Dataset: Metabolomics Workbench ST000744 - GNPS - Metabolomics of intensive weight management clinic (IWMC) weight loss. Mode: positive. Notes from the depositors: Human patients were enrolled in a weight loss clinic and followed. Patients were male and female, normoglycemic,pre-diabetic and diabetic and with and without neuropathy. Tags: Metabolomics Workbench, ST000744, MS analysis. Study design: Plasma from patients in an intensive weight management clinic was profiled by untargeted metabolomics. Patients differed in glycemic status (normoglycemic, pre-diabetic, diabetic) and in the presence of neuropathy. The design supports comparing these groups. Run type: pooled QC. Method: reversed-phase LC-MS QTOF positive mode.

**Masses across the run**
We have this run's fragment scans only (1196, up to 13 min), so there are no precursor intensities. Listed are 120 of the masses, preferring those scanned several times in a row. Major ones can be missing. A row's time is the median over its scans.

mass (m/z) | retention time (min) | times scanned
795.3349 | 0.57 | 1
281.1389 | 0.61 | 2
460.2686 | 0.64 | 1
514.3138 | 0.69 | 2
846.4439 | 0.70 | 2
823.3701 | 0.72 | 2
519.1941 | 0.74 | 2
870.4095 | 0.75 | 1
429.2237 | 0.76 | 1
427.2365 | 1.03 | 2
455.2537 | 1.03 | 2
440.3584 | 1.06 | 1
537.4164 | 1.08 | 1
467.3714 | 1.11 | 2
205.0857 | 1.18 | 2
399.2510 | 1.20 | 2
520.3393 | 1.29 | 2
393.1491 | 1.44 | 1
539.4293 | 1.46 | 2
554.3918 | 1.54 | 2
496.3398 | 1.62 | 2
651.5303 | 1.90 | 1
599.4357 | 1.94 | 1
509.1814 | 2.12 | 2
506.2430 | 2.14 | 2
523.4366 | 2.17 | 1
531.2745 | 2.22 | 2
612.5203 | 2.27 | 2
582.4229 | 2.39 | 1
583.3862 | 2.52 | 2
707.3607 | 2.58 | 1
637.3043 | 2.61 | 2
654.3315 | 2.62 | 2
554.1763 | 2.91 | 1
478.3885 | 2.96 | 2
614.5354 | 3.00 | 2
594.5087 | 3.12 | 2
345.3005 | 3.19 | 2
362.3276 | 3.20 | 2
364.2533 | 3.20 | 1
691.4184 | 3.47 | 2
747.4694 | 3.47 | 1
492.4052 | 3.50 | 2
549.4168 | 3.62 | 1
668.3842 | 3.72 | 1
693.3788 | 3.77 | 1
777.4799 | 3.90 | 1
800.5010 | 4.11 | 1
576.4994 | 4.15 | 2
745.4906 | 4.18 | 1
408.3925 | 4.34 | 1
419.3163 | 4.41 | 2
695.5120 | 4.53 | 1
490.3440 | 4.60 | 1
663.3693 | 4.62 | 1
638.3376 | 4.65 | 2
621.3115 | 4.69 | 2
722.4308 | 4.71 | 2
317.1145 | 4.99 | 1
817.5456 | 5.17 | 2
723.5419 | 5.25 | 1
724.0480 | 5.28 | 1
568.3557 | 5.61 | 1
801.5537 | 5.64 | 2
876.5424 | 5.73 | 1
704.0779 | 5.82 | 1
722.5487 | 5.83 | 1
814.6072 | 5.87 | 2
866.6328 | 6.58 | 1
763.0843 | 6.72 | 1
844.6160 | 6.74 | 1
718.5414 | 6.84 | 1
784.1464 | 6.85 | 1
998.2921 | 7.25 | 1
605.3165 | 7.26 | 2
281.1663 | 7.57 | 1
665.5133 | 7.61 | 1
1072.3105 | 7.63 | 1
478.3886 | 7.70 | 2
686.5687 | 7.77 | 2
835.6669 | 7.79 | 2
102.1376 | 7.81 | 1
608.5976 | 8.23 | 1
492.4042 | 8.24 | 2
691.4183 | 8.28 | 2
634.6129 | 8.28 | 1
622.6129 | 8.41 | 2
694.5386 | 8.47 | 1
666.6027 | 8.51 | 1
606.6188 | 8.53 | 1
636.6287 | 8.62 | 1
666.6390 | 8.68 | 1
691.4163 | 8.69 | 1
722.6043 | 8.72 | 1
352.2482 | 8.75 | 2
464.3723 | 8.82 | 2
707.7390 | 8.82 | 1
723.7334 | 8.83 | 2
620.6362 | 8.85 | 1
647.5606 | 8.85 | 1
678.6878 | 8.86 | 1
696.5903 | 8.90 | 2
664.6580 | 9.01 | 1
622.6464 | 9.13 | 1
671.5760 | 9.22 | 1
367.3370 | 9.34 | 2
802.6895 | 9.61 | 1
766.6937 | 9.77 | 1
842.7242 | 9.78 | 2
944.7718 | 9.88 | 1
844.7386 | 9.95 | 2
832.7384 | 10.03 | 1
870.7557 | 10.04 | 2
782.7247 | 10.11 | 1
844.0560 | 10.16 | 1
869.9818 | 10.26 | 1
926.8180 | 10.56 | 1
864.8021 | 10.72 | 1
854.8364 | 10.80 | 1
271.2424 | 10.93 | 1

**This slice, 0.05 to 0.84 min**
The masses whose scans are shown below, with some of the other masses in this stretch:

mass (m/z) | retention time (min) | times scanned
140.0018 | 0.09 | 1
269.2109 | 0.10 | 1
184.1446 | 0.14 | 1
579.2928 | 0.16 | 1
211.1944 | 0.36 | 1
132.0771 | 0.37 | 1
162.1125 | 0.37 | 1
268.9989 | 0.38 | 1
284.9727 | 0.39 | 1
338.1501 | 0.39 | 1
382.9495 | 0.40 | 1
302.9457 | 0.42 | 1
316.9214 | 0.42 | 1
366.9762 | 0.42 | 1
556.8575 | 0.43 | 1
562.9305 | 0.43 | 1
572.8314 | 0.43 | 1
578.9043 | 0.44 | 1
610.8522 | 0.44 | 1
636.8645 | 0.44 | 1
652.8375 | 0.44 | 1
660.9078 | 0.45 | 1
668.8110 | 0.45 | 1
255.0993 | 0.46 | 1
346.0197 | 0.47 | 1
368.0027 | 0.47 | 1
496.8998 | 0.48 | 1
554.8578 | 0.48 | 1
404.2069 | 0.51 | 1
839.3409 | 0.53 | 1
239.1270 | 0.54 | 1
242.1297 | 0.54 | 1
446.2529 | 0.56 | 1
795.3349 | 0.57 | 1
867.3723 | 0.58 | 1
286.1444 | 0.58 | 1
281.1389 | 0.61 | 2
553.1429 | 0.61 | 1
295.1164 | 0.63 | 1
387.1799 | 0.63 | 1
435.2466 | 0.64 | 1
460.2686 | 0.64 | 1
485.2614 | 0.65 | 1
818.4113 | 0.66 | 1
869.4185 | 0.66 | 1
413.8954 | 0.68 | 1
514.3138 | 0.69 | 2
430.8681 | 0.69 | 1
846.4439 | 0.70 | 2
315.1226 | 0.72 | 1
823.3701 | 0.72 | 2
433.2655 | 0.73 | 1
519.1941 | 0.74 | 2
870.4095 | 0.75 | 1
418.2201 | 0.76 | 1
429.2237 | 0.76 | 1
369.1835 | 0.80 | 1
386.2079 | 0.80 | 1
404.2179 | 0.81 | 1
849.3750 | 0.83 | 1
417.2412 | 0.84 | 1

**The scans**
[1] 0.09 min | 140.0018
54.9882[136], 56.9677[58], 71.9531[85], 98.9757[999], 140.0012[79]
Likely inorganic or metal-containing ion. (p = 0.80)

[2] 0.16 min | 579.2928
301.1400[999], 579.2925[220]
Ion formula probably C32H44NaO8+. A better scan would help confirm this. (p = 0.82).
Peaks: m/z 301.1400 C16H22NaO4+; m/z 579.2925 C32H44NaO8+ (precursor)

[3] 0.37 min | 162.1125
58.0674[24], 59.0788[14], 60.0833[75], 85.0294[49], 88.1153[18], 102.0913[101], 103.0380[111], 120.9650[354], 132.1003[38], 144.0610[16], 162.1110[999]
Ion formula C7H16NO3+; adduct and structure open.

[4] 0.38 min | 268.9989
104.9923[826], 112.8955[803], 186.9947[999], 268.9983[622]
Probably not a sample metabolite as such: salt cluster ion, C6H9O6Na4+. (p = 0.89)

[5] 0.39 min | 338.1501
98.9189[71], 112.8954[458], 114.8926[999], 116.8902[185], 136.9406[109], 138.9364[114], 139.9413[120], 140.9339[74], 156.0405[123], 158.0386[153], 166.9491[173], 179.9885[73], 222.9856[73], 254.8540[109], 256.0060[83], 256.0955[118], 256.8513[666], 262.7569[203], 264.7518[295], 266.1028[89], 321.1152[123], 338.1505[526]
Ion formula C19H20N3O3+; adduct and structure open. A better scan would help confirm this.

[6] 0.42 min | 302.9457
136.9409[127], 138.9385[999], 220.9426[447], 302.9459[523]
Likely inorganic or metal-containing ion. (p = 0.80)

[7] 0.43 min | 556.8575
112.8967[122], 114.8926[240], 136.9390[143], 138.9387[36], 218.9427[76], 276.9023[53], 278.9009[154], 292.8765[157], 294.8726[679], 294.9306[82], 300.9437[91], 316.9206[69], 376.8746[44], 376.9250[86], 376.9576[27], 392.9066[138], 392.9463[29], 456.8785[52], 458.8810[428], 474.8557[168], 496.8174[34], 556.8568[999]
Likely inorganic or metal-containing ion. (p = 0.80)

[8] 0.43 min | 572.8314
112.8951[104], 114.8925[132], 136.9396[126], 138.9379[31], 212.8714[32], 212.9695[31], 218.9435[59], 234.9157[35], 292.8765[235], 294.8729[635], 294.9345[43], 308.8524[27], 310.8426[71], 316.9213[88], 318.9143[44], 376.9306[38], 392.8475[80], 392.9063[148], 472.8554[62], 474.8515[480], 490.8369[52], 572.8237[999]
Likely inorganic or metal-containing ion. (p = 0.80)

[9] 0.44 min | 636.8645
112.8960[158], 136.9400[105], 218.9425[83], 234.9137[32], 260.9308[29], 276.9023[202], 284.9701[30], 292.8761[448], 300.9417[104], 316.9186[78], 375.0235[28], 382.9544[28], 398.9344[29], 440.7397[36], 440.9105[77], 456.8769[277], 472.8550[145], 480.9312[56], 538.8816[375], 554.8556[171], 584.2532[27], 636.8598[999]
Likely inorganic or metal-containing ion. (p = 0.80)

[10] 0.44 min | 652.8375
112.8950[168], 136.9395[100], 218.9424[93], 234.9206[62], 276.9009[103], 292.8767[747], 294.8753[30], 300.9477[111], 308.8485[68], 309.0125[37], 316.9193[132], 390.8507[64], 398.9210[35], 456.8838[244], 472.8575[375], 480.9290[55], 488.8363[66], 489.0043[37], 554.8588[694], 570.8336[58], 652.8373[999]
Likely inorganic or metal-containing ion. (p = 0.80)

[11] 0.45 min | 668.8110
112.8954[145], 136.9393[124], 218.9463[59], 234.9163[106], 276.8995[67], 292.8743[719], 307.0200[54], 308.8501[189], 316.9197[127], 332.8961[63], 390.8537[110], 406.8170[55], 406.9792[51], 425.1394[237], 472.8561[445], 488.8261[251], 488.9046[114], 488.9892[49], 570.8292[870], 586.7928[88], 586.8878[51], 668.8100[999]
Likely inorganic or metal-containing ion. (p = 0.80)

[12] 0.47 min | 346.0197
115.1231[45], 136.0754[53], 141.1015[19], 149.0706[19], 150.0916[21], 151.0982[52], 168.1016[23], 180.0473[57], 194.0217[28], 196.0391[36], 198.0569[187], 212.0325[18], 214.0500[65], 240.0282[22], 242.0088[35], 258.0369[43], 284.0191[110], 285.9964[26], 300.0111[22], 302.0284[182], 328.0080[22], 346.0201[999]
Likely metal adduct ion. (p = 0.55)

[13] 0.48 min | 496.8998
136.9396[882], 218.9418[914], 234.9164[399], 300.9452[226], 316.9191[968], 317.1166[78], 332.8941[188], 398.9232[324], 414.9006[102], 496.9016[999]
Likely inorganic or metal-containing ion. (p = 0.80)

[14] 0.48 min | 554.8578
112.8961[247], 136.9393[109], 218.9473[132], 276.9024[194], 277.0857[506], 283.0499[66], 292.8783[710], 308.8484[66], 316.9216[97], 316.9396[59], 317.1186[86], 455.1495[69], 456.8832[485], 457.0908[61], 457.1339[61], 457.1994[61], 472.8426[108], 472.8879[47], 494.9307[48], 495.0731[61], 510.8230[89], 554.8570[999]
Likely inorganic or metal-containing ion. (p = 0.80)

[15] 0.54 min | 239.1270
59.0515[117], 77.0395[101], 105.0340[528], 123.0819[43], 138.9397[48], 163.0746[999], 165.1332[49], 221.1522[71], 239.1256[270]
Fragments with one fitting formula: 77.0395 C6H5+. Tentative formulas, best first: C13H19O4+ 0.32.

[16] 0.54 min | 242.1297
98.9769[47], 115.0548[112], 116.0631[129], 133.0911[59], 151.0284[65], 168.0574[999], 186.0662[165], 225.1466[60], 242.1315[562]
Losses from the precursor: C4H8 to 186.0662. Fragments with one fitting formula: 115.0548 C9H7+. Tentative formulas, best first: C14H16N3O+ 0.30.

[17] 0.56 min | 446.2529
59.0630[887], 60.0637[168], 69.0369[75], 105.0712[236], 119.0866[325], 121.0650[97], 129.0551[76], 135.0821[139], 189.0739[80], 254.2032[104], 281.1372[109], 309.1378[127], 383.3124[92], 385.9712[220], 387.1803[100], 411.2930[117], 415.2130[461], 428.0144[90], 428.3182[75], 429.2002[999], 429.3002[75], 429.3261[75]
Fragments with one fitting formula: 129.0551 C6H9O3+, 121.0650 C8H9O+.

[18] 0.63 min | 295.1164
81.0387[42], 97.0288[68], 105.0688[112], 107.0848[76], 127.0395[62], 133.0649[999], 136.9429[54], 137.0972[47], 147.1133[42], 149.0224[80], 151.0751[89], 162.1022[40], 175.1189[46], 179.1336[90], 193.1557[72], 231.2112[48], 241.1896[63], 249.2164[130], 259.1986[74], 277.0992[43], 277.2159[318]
Fragments with one fitting formula: 127.0395 C6H7O3+, 107.0848 C8H11+, 97.0288 C5H5O2+.

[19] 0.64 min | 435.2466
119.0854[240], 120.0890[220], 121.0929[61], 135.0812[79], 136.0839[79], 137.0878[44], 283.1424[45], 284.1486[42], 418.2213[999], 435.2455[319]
Losses from the precursor: NH3 to 418.2213. Fragments with one fitting formula: 135.0812 C9H11O+, 119.0854 C9H11+. Tentative formulas, best first: C21H36N2NaO6+ 0.30.

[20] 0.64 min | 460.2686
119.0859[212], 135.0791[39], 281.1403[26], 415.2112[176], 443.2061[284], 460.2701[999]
Ion formula probably C26H38NO6+. (p = 0.59).
Peaks: m/z 119.0859 C9H11+; m/z 415.2112 C24H31O6+ loss of C2H7N; m/z 460.2701 C26H38NO6+ (precursor)

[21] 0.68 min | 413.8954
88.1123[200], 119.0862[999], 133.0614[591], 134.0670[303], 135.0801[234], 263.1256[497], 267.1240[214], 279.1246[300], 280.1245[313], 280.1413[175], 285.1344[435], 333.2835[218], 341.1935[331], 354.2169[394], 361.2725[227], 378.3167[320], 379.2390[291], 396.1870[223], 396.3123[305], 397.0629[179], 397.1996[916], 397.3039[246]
Fragments with one fitting formula: 119.0862 C9H11+, 88.1123 C5H14N+.

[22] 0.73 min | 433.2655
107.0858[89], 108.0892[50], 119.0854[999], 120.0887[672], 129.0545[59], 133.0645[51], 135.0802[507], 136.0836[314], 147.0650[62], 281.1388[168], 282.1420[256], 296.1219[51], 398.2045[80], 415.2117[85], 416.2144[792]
Fragments with one fitting formula: 119.0854 C9H11+, 107.0858 C8H11+.

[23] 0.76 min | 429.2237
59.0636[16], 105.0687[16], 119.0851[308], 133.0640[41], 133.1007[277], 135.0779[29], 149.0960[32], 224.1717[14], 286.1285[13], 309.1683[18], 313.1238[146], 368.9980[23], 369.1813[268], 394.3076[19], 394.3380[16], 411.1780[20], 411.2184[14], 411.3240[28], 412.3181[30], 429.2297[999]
Fragments with one fitting formula: 133.1007 C10H13+, 119.0851 C9H11+.

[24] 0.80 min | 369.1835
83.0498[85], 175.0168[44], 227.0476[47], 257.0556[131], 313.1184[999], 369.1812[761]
Ion formula probably C21H25N2O4+. (p = 0.73).
Peaks: m/z 83.0498 C5H7O+; m/z 257.0556 C13H9N2O4+ loss of C8H16; m/z 313.1184 C17H17N2O4+ loss of C4H8; m/z 369.1812 C21H25N2O4+ (precursor)

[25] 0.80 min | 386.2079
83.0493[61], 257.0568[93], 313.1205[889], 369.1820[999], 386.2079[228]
Ion formula probably C19H33NO5P+. (p = 0.57).
Peaks: m/z 83.0493 C5H7O+; m/z 257.0568 C11H14O5P+ loss of C8H19N; m/z 313.1205 C15H22O5P+ loss of C4H11N; m/z 369.1820 C19H30O5P+ loss of NH3; m/z 386.2079 C19H33NO5P+ (precursor)

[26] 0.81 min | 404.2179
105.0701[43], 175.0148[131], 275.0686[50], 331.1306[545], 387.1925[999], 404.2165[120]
Likely metal adduct ion. (p = 0.57)

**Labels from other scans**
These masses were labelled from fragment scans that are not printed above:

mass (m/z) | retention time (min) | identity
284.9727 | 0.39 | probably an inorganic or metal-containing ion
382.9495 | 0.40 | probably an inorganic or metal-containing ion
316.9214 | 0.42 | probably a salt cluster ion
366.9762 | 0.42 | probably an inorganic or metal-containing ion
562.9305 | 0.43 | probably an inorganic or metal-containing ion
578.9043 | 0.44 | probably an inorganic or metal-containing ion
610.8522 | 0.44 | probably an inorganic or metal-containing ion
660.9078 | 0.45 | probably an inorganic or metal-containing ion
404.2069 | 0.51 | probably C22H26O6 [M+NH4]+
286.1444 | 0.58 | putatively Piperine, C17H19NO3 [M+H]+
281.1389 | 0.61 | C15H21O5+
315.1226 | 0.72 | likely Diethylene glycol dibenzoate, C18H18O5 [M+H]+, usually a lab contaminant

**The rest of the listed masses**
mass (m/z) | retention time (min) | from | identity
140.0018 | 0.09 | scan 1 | probably an inorganic or metal-containing ion
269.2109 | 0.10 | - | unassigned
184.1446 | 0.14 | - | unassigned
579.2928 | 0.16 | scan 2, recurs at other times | tentatively C32H44NaO8+ (perhaps background, or a peak's tail)
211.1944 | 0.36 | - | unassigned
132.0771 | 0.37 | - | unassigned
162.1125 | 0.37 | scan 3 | probably C7H16NO3+
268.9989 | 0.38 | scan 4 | probably a salt cluster ion
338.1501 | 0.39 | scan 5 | probably C19H20N3O3+
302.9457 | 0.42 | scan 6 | probably an inorganic or metal-containing ion
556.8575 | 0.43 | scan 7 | probably an inorganic or metal-containing ion
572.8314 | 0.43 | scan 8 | probably an inorganic or metal-containing ion
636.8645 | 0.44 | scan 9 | probably an inorganic or metal-containing ion
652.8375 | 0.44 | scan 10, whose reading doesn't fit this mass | unassigned
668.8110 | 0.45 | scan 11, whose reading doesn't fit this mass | unassigned
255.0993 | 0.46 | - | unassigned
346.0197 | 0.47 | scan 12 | probably a metal adduct ion
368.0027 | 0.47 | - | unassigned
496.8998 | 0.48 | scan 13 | probably an inorganic or metal-containing ion
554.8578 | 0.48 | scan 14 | probably an inorganic or metal-containing ion
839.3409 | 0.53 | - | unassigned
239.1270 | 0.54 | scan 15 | unassigned
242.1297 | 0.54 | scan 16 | unassigned
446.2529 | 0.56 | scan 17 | unassigned
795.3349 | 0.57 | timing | probably [2M+Na]+ of the molecule that gives 404.2069 (C22H26O6)
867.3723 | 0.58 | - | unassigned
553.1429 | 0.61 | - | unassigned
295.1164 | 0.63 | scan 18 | unassigned
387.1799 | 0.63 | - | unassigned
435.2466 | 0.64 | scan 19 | unassigned
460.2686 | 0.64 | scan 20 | tentatively C26H38NO6+
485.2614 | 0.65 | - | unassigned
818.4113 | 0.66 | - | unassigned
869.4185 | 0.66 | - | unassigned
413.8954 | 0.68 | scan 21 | unassigned
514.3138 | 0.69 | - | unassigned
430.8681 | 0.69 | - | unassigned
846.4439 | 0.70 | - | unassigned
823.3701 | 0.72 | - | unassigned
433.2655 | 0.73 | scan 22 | unassigned
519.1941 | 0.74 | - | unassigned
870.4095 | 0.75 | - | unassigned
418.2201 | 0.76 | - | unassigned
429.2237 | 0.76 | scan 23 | unassigned
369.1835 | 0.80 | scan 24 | tentatively C21H25N2O4+
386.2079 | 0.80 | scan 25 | tentatively C19H33NO5P+
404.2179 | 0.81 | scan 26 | probably a metal adduct ion
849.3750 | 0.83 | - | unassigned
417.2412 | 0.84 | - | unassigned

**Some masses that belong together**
- At 0.51 min, 2 masses probably come from one molecule, C22H26O6: 404.2069 [M+NH4]+ and 795.3349 [2M+Na]+.